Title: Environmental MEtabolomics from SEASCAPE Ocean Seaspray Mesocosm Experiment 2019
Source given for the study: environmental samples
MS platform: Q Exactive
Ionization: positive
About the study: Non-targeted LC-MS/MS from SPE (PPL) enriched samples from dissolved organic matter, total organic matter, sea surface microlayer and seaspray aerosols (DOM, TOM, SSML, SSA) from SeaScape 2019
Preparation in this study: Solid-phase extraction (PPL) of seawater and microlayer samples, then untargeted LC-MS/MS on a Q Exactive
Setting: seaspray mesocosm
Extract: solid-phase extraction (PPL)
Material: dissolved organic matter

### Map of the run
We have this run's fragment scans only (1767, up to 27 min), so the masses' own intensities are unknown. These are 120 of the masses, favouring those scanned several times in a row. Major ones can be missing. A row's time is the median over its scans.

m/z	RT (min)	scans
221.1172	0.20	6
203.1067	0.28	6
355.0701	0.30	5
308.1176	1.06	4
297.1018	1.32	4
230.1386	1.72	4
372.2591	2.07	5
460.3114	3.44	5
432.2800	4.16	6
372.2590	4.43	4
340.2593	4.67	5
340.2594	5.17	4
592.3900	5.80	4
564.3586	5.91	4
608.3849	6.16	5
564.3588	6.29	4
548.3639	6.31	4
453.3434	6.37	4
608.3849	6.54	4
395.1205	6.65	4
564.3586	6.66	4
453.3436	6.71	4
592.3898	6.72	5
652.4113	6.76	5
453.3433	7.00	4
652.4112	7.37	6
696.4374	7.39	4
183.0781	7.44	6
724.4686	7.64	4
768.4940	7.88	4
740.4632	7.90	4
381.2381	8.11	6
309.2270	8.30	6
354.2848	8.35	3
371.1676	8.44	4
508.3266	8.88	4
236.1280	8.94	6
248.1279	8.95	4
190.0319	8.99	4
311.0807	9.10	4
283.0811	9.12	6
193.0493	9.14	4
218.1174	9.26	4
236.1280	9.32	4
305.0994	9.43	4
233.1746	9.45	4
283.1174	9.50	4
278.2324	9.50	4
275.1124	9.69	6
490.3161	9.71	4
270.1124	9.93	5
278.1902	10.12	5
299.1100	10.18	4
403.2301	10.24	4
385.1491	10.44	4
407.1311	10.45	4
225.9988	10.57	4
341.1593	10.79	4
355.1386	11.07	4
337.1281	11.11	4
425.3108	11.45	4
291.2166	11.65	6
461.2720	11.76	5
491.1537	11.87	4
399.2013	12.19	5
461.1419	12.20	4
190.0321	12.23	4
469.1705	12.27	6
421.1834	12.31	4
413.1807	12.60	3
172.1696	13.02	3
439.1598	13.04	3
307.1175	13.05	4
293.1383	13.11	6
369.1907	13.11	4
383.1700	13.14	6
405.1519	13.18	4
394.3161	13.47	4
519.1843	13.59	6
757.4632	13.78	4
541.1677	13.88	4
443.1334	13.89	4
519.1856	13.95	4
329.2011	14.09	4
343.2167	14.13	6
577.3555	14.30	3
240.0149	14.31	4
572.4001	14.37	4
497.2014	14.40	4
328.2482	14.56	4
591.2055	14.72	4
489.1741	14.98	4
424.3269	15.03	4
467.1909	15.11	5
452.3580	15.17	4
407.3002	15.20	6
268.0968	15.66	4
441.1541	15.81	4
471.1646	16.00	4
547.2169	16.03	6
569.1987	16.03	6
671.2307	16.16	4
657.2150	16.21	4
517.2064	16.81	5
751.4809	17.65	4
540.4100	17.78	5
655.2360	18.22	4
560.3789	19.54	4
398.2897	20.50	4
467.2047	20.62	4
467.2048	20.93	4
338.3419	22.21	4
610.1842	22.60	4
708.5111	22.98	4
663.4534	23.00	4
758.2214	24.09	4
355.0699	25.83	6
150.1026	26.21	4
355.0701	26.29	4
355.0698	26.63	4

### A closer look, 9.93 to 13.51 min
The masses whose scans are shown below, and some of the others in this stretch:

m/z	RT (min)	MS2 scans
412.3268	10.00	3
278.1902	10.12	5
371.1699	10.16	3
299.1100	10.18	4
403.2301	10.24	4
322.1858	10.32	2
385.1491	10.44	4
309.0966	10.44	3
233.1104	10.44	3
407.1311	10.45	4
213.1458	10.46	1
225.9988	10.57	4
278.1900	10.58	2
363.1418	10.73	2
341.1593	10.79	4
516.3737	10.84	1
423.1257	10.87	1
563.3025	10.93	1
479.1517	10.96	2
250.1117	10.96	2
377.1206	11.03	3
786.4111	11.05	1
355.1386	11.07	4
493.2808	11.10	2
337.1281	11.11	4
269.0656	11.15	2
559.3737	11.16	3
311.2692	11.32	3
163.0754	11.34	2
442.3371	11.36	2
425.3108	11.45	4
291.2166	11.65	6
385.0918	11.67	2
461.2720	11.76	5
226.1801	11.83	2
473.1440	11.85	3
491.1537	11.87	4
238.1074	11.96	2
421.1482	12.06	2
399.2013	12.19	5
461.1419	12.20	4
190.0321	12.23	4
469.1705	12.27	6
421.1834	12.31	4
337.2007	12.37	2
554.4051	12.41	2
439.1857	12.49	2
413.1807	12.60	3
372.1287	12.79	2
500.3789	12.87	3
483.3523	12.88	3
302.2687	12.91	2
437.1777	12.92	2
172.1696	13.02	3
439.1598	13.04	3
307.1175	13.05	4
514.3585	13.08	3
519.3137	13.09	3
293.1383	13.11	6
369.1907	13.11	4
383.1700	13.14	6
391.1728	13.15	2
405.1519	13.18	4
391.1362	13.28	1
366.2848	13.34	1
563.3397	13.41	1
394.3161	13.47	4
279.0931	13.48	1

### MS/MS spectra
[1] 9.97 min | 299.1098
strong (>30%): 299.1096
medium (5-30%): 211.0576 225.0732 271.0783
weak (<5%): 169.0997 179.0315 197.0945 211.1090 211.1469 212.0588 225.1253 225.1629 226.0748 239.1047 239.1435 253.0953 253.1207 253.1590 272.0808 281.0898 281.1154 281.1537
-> Tentatively Triethyl citrate, CCOC(=O)CC(O)(CC(=O)OCC)C(=O)OCC (C12H20O7, [M+Na]+). This scan alone may not settle the call. Confidence 0.57.
Candidates for C12H20O7 [M+Na]+, with the chance of each: Triethyl citrate, CCOC(=O)CC(O)(CC(=O)OCC)C(=O)OCC: 0.57; something else: 0.43
Peaks: 179.0315: C7H8NaO4+; 211.0576: C8H12NaO5+ (C4H8O2 lost); 225.0732: C9H14NaO5+ (C3H6O2 lost); 271.0783: C10H16NaO7+ (C2H4 lost); 299.1096: C12H20NaO7+ (precursor)

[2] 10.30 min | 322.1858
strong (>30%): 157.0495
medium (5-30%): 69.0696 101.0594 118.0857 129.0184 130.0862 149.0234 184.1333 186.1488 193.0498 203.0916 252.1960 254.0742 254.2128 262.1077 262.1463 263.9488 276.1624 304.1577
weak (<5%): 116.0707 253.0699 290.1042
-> C14H28NO7+; most likely C14H24O7 as [M+NH4]+. No structure assigned. This scan alone may not settle the call. Confidence 0.72.
Candidates for C14H24O7 [M+NH4]+, with the chance of each: CCCCOC(=O)CC(O)(CC(=O)OCC)C(=O)OCC: 0.07; CCOC(=O)CC(O)(CC(=O)OC(C)(C)C)C(=O)OCC (in silico): 0.07; triethyl 2-ethoxypropane-1,2,3-tricarboxylate, CCOC(=O)CC(CC(=O)OCC)(OCC)C(=O)OCC: 0.03; something else: 0.83
Peaks: 69.0696: C5H9+; 101.0594: C5H9O2+; 129.0184: C5H5O4+; 149.0234: C8H5O3+; 157.0495: C7H9O4+; 184.1333: C10H18NO2+; 186.1488: C10H20NO2+; 203.0916: C9H15O5+

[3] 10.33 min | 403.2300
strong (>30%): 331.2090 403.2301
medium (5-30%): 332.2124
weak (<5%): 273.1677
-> C18H36NaO8+; most likely C18H36O8 as [M+Na]+. No structure assigned. Confidence 0.85.
Peaks: 331.2090: C15H32NaO6+ (C3H4O2 lost); 403.2301: C18H36NaO8+ (precursor)

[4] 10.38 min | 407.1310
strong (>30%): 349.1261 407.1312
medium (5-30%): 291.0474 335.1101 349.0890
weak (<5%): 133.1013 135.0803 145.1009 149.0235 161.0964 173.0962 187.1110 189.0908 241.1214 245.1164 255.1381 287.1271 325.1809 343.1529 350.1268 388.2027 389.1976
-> Ion formula probably C18H24NaO9+. This scan alone may not settle the call. Confidence 0.72.
Peaks: 135.0803: C9H11O+; 173.0962: C12H13O+; 189.0908: C12H13O2+; 245.1164: C15H17O3+; 291.0474: C12H12NaO7+; 335.1101: C15H20NaO7+ (C3H4O2 lost); 349.0890: C15H18NaO8+ (C3H6O lost); 349.1261: C16H22NaO7+ (C2H2O2 lost); 407.1312: C18H24NaO9+ (precursor)

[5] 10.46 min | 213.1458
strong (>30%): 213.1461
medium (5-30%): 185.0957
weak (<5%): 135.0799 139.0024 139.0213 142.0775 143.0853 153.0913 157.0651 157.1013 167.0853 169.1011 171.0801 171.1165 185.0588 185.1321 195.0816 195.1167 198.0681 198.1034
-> Small ions: 153.0913 C9H13O2+.

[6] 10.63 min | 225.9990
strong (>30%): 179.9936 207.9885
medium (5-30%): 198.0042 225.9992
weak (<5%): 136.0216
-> [M+H]+ of C9H7NO2S2, probably 2-(1,3-benzothiazol-2-ylsulfanyl)acetic acid, O=C(O)CSc1nc2ccccc2s1. Confidence 0.79. Likely class: Benzothiazoles.
Candidates for C9H7NO2S2 [M+H]+, with the chance of each: 2-(1,3-benzothiazol-2-ylsulfanyl)acetic acid, O=C(O)CSc1nc2ccccc2s1: 0.79; something else: 0.21
Peaks: 179.9936: C8H6NS2+ (CH2O2 lost); 198.0042: C8H8NOS2+ (CO lost); 207.9885: C9H6NOS2+ (H2O lost); 225.9992: C9H8NO2S2+ (precursor)

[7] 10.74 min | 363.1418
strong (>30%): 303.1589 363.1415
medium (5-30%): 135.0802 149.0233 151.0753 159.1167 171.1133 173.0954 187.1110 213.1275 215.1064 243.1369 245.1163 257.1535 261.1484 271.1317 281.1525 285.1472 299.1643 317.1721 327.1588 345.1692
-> C17H24NaO7+; most likely C17H24O7 as [M+Na]+. No structure assigned. Confidence 0.89. Likely class: Benzene and substituted derivatives. Another ion of the same compound would help confirm this.
Peaks: 135.0802: C9H11O+; 149.0233: C8H5O3+; 151.0753: C9H11O2+; 159.1167: C12H15+; 173.0954: C12H13O+; 187.1110: C13H15O+; 213.1275: C15H17O+; 215.1064: C14H15O2+; 243.1369: C16H19O2+; 245.1163: C15H17O3+; 261.1484: C16H21O3+; 271.1317: C17H19O3+; 363.1415: C17H24NaO7+ (precursor)

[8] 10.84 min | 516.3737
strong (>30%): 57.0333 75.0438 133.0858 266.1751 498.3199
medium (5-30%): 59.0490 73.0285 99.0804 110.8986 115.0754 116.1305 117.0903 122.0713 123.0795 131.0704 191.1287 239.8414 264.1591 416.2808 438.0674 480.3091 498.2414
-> The ion is C24H54NO10+. Confidence 0.95.
Peaks: 57.0333: C3H5O+; 59.0490: C3H7O+; 73.0285: C3H5O2+; 75.0438: C3H7O2+; 99.0804: C6H11O+; 115.0754: C6H11O2+; 117.0903: C6H13O2+; 123.0795: C8H11O+; 131.0704: C6H11O3+; 133.0858: C6H13O3+; 264.1591: C15H22NO3+; 266.1751: C15H24NO3+

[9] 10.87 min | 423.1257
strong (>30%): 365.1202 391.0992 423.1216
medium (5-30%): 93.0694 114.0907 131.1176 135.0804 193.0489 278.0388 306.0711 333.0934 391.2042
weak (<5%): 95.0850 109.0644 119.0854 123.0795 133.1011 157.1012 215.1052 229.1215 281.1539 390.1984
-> C18H24NaO10+; most likely C18H24O10 as [M+Na]+. No structure assigned. Confidence 0.80.
Candidates for C18H24O10 [M+Na]+, with the chance of each: COC(=O)C1=C(O)C(C(=O)OC)C2(O)C(C(=O)OC)C(C)CC1C2C(=O)OC: 0.25; something else: 0.75
Peaks: 93.0694: C7H9+; 109.0644: C7H9O+; 119.0854: C9H11+; 123.0795: C8H11O+; 135.0804: C9H11O+; 193.0489: C10H9O4+; 229.1215: C15H17O2+; 333.0934: C15H18NaO7+ (C3H6O3 lost); 365.1202: C16H22NaO8+ (C2H2O2 lost); 391.0992: C17H20NaO9+ (CH4O lost); 423.1216: C18H24NaO10+ (precursor)

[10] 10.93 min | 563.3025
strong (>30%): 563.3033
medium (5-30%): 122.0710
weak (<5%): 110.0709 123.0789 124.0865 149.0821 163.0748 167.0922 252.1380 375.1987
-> Small ions: 167.0922 C7H11N4O+, 149.0821 C7H9N4+, 124.0865 C6H10N3+, 122.0710 C6H8N3+, 110.0709 C5H8N3+. Commonly read as 110.0709 (histidine immonium), though other structures fit.

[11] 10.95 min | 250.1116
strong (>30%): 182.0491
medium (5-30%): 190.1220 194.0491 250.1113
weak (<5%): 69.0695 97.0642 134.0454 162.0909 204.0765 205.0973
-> [M+H]+ of C11H15N5S, probably N-(3-methylbut-2-enyl)-2-methylsulfanyl-7H-purin-6-amine, CSc1nc(NCC=C(C)C)c2[nH]cnc2n1. Confidence 0.75. Likely class: Imidazopyrimidines.
Candidates for C11H15N5S [M+H]+, with the chance of each: N-(3-methylbut-2-enyl)-2-methylsulfanyl-7H-purin-6-amine, CSc1nc(NCC=C(C)C)c2[nH]cnc2n1: 0.75; something else: 0.25
Peaks: 69.0695: C5H9+; 182.0491: C6H8N5S+ (C5H8 lost); 194.0491: C7H8N5S+ (C4H8 lost); 250.1113: C11H16N5S+ (precursor)

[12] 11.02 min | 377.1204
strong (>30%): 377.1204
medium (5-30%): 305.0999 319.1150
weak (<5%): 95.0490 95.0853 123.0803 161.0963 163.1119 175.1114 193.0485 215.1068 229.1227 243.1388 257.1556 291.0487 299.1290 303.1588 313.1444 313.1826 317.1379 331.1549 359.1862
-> C17H22NaO8+; most likely C17H22O8 as [M+Na]+. No structure assigned. Confidence 0.76.
Candidates for C17H22O8 [M+Na]+, with the chance of each: Fusarenon X, CC(=O)OC1C(O)C2OC3C=C(C)C(=O)C(O)C3(CO)C1(C)C21CO1: 0.10; something else: 0.90
Peaks: 95.0490: C6H7O+; 95.0853: C7H11+; 123.0803: C8H11O+; 161.0963: C11H13O+; 163.1119: C11H15O+; 175.1114: C12H15O+; 193.0485: C10H9O4+; 215.1068: C14H15O2+; 229.1227: C15H17O2+; 305.0999: C14H18NaO6+ (C3H4O2 lost); 319.1150: C15H20NaO6+ (C2H2O2 lost); 377.1204: C17H22NaO8+ (precursor)

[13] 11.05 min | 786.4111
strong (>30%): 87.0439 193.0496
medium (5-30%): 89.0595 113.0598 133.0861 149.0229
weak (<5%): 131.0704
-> Ion formula probably C35H64NO18+. Confidence 0.53.
Peaks: 87.0439: C4H7O2+; 89.0595: C4H9O2+; 113.0598: C6H9O2+; 133.0861: C6H13O3+; 149.0229: C8H5O3+; 193.0496: C10H9O4+

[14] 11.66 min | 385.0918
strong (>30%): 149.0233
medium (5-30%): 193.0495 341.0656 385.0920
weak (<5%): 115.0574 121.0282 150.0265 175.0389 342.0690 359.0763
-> The ion is C20H17O8+. Confidence 0.94.
Peaks: 149.0233: C8H5O3+; 193.0495: C10H9O4+; 341.0656: C18H13O7+ (C2H4O lost); 359.0763: C18H15O8+ (C2H2 lost); 385.0920: C20H17O8+ (precursor)

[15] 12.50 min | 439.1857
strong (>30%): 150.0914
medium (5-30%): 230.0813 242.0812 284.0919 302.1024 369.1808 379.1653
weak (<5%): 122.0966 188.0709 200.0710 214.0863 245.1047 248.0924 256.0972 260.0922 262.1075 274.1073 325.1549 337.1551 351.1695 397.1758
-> The ion is C24H27N2O6+. Confidence 0.95.
Peaks: 150.0914: C9H12NO+; 230.0813: C13H12NO3+; 242.0812: C14H12NO3+; 284.0919: C16H14NO4+; 302.1024: C16H16NO5+; 351.1695: C21H23N2O3+ (C3H4O3 lost); 369.1808: C21H25N2O4+ (C3H2O2 lost); 379.1653: C22H23N2O4+ (C2H4O2 lost); 397.1758: C22H25N2O5+ (C2H2O lost)

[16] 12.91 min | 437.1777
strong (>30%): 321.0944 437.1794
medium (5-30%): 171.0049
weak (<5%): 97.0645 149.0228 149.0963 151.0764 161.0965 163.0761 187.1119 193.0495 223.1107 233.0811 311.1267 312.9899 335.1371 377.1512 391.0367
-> C20H30NaO9+; most likely C20H30O9 as [M+Na]+. No structure assigned. Confidence 0.95. Likely class: Benzene and substituted derivatives.
Candidates for C20H30O9 [M+Na]+, with the chance of each: CCOCCOCCOC(=O)c1ccccc1C(=O)OCCOCCOCCO (in silico): 0.15; CCC(CO)(CO)COC(=O)c1ccccc1C(=O)OCCOCCOCCO: 0.15; something else: 0.70
Peaks: 149.0228: C8H5O3+; 149.0963: C10H13O+; 161.0965: C11H13O+; 163.0761: C10H11O2+; 187.1119: C13H15O+; 193.0495: C10H9O4+; 233.0811: C13H13O4+; 311.1267: C19H19O4+; 321.0944: C14H18NaO7+; 437.1794: C20H30NaO9+ (precursor)

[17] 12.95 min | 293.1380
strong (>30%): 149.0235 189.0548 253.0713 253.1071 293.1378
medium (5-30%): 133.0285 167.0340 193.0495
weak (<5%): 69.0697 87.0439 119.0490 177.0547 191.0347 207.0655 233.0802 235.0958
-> Ion formula probably C16H21O5+. Confidence 0.78.
Peaks: 87.0439: C4H7O2+; 133.0285: C8H5O2+; 149.0235: C8H5O3+; 167.0340: C8H7O4+; 189.0548: C11H9O3+; 193.0495: C10H9O4+; 253.1071: C13H17O5+ (C3H4 lost); 293.1378: C16H21O5+ (precursor)

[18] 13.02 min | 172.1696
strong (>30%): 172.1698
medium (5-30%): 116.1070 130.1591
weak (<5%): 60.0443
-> [M+H]+ of C10H21NO, probably N,N-Dibutylacetamide, CCCCN(CCCC)C(C)=O. Confidence 0.71.
Candidates for C10H21NO [M+H]+, with the chance of each: N,N-Dibutylacetamide, CCCCN(CCCC)C(C)=O: 0.71; something else: 0.29
Peaks: 60.0443: C2H6NO+; 116.1070: C6H14NO+ (C4H8 lost); 130.1591: C8H20N+ (C2H2O lost); 172.1698: C10H22NO+ (precursor)

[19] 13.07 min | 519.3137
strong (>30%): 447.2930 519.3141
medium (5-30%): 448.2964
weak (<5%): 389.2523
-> C24H48NaO10+; most likely C24H48O10 as [M+Na]+. No structure assigned. Confidence 0.85. Likely class: Carboxylic acids and derivatives.
Candidates for C24H48O10 [M+Na]+, with the chance of each: CC(O)COC(C)COC(C)COC(C)COC(C)COC(C)COC(C)COCCC(=O)O: 0.22; CC(O)COC(C)COC(C)COC(C)COC(C)COC(C)COC(C)COC(C)C(=O)O (in silico): 0.04; CCCCCCCOCCOCCOCCOCCOCCOCCOCCOCCC(=O)O: 0.03; CC(CO)OCC(C)OCC(C)OCC(C)OCC(C)OCC(C)OCC(C)OCCC(=O)O (in silico): 0.03; something else: 0.68
Peaks: 447.2930: C21H44NaO8+ (C3H4O2 lost); 519.3141: C24H48NaO10+ (precursor)

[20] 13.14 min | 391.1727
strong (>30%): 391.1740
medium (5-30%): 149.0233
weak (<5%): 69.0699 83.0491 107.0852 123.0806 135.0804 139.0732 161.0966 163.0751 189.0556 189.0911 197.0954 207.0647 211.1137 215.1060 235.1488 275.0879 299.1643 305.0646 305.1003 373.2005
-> Ion formula probably C19H28NaO7+. Confidence 0.84.
Peaks: 69.0699: C5H9+; 83.0491: C5H7O+; 107.0852: C8H11+; 123.0806: C8H11O+; 135.0804: C9H11O+; 139.0732: C6H12NaO2+; 149.0233: C8H5O3+; 161.0966: C11H13O+; 163.0751: C10H11O2+; 189.0911: C12H13O2+; 197.0954: C14H13O+; 207.0647: C11H11O4+; 215.1060: C14H15O2+; 235.1488: C18H19+; 275.0879: C13H16NaO5+; 299.1643: C19H23O3+; 391.1740: C19H28NaO7+ (precursor)

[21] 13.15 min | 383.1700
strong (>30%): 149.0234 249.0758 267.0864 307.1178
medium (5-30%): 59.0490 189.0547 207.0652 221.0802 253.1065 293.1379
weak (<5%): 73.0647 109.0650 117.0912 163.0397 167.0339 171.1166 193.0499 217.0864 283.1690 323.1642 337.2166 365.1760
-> C19H27O8+; most likely C19H26O8 as [M+H]+. No structure assigned. Confidence 0.85. Likely class: Benzene and substituted derivatives.
Peaks: 59.0490: C3H7O+; 149.0234: C8H5O3+; 189.0547: C11H9O3+; 207.0652: C11H11O4+; 221.0802: C12H13O4+; 249.0758: C13H13O5+; 253.1065: C13H17O5+; 267.0864: C13H15O6+; 293.1379: C16H21O5+ (C3H6O3 lost); 307.1178: C16H19O6+ (C3H8O2 lost)

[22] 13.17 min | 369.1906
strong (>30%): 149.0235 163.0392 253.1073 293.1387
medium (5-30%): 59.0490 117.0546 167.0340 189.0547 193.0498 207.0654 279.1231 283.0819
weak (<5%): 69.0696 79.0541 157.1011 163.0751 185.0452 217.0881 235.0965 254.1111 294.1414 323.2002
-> C19H29O7+; most likely C19H28O7 as [M+H]+. No structure assigned. Confidence 0.77.
Peaks: 59.0490: C3H7O+; 117.0546: C5H9O3+; 149.0235: C8H5O3+; 163.0392: C9H7O3+; 167.0340: C8H7O4+; 189.0547: C11H9O3+; 193.0498: C10H9O4+; 207.0654: C11H11O4+; 253.1073: C13H17O5+; 279.1231: C15H19O5+ (C4H10O2 lost); 283.0819: C13H15O7+ (C6H14 lost); 293.1387: C16H21O5+ (C3H8O2 lost)

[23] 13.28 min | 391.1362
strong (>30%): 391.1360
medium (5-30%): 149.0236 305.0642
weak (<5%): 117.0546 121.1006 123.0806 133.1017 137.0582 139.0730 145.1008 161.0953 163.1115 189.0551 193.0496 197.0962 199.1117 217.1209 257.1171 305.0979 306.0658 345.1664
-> The ion is C18H24NaO8+. Confidence 0.99.
Peaks: 117.0546: C5H9O3+; 121.1006: C9H13+; 123.0806: C8H11O+; 133.1017: C10H13+; 139.0730: C6H12NaO2+; 145.1008: C11H13+; 149.0236: C8H5O3+; 161.0953: C11H13O+; 163.1115: C11H15O+; 189.0551: C11H9O3+; 193.0496: C10H9O4+; 197.0962: C14H13O+; 199.1117: C14H15O+; 257.1171: C16H17O3+; 391.1360: C18H24NaO8+ (precursor)

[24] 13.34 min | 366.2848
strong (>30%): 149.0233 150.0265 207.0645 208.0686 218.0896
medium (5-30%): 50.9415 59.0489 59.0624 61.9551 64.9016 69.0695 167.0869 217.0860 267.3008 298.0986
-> Ion formula probably C18H40NO6+.

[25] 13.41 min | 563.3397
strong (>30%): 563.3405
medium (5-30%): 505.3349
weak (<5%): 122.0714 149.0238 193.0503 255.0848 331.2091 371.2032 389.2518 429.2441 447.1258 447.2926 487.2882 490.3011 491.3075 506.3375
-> C26H52NaO11+; most likely C26H52O11 as [M+Na]+. No structure assigned. Confidence 0.80.
Candidates for C26H52O11 [M+Na]+, with the chance of each: CC(O)COC(C)COC(C)COC(C)COC(C)COC(C)COC(C)COC(C)COCC(=O)O (in silico): 0.09; CC(CO)OCC(C)OCC(C)OCC(C)OCC(C)OCC(C)OCC(C)OCC(C)OCC(=O)O (in silico): 0.06; something else: 0.85
Peaks: 331.2091: C15H32NaO6+; 371.2032: C17H32NaO7+; 429.2441: C20H38NaO8+; 447.2926: C21H44NaO8+; 563.3405: C26H52NaO11+ (precursor)

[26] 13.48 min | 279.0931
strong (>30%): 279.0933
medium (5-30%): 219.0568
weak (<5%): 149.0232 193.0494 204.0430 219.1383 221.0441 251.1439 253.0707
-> The ion is C18H16OP+.

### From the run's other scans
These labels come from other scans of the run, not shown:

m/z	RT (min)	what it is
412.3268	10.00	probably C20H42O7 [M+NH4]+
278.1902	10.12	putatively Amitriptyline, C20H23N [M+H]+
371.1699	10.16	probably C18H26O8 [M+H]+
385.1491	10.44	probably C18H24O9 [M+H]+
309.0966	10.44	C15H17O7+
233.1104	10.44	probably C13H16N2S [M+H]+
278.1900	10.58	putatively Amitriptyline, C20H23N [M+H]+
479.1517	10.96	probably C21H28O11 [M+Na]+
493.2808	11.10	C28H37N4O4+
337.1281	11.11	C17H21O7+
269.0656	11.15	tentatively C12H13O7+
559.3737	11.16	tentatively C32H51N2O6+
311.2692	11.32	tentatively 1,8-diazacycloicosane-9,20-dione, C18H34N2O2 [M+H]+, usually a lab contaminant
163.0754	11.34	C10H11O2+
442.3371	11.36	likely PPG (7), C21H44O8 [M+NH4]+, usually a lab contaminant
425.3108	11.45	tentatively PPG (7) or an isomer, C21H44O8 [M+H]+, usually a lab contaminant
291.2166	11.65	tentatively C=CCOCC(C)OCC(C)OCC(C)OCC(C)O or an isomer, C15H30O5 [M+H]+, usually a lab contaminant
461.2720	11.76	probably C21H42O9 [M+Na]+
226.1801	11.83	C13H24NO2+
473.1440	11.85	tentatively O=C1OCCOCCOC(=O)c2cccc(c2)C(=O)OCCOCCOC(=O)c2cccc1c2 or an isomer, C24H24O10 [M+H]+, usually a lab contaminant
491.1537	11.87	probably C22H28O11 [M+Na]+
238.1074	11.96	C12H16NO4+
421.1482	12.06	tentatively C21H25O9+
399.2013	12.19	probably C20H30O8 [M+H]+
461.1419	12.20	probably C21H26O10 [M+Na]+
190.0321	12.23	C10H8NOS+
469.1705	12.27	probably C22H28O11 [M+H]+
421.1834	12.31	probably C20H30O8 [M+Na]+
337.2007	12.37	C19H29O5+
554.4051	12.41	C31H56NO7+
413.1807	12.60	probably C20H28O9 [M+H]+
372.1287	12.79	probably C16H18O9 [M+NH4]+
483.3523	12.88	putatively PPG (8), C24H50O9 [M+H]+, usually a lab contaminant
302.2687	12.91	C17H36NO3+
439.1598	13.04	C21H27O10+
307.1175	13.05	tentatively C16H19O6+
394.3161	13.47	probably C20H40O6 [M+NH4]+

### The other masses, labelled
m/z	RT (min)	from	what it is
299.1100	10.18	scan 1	tentatively Triethyl citrate, C12H20O7 [M+Na]+, usually a lab contaminant
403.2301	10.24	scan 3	probably C18H36O8 [M+Na]+
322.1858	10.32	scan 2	probably C14H24O7 [M+NH4]+
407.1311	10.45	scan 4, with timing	probably [M+Na]+ of the molecule that gives 385.1491 (C18H24O9)
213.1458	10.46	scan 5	not assigned
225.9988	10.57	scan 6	likely 2-(1,3-benzothiazol-2-ylsulfanyl)acetic acid, C9H7NO2S2 [M+H]+, usually a lab contaminant
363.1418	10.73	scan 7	probably C17H24O7 [M+Na]+
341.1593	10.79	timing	probably [M+H]+ of the molecule that gives 363.1418 (C17H24O7)
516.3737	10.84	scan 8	C24H54NO10+
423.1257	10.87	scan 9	probably C18H24O10 [M+Na]+
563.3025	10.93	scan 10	not assigned
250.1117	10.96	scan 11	likely N-(3-methylbut-2-enyl)-2-methylsulfanyl-7H-purin-6-amine, C11H15N5S [M+H]+
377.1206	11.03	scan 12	probably C17H22O8 [M+Na]+
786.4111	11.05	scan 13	tentatively C35H64NO18+
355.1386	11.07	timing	probably [M+H]+ of the molecule that gives 377.1206 (C17H22O8)
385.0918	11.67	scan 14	C20H17O8+
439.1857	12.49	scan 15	C24H27N2O6+
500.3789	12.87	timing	probably [M+NH4]+ of the molecule that gives 483.3523 (putatively PPG (8)), usually a lab contaminant
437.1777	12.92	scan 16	probably C20H30O9 [M+Na]+
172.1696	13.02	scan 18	likely N,N-Dibutylacetamide, C10H21NO [M+H]+, usually a lab contaminant
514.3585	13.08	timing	probably [M+NH4]+ of the molecule that gives 519.3137 (C24H48O10)
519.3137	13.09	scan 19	probably C24H48O10 [M+Na]+
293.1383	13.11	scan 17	tentatively C16H21O5+
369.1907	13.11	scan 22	probably C19H28O7 [M+H]+
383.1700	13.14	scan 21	probably C19H26O8 [M+H]+
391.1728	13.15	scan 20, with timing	probably [M+Na]+ of the molecule that gives 369.1907 (C19H28O7)
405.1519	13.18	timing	probably [M+Na]+ of the molecule that gives 383.1700 (C19H26O8)
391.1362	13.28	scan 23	C18H24NaO8+
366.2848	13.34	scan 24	tentatively C18H40NO6+
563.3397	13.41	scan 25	probably C26H52O11 [M+Na]+
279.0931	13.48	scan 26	probably C18H16OP+

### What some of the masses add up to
- At 10.44 min, 2 masses probably come from one molecule, C18H24O9: 385.1491 [M+H]+ and 407.1311 [M+Na]+.
- At 10.73 min, 2 masses probably come from one molecule, C17H24O7: 363.1418 [M+Na]+ and 341.1593 [M+H]+.
- At 11.03 min, 2 masses probably come from one molecule, C17H22O8: 377.1206 [M+Na]+ and 355.1386 [M+H]+.
- At 12.88 min, 2 masses probably come from one molecule, putatively PPG (8) (C24H50O9), usually a lab contaminant: 483.3523 [M+H]+ and 500.3789 [M+NH4]+.
- At 13.09 min, 2 masses probably come from one molecule, C24H48O10: 519.3137 [M+Na]+ and 514.3585 [M+NH4]+.
- At 13.11 min, 2 masses probably come from one molecule, C19H28O7: 369.1907 [M+H]+ and 391.1728 [M+Na]+.
- At 13.14 min, 2 masses probably come from one molecule, C19H26O8: 383.1700 [M+H]+ and 405.1519 [M+Na]+.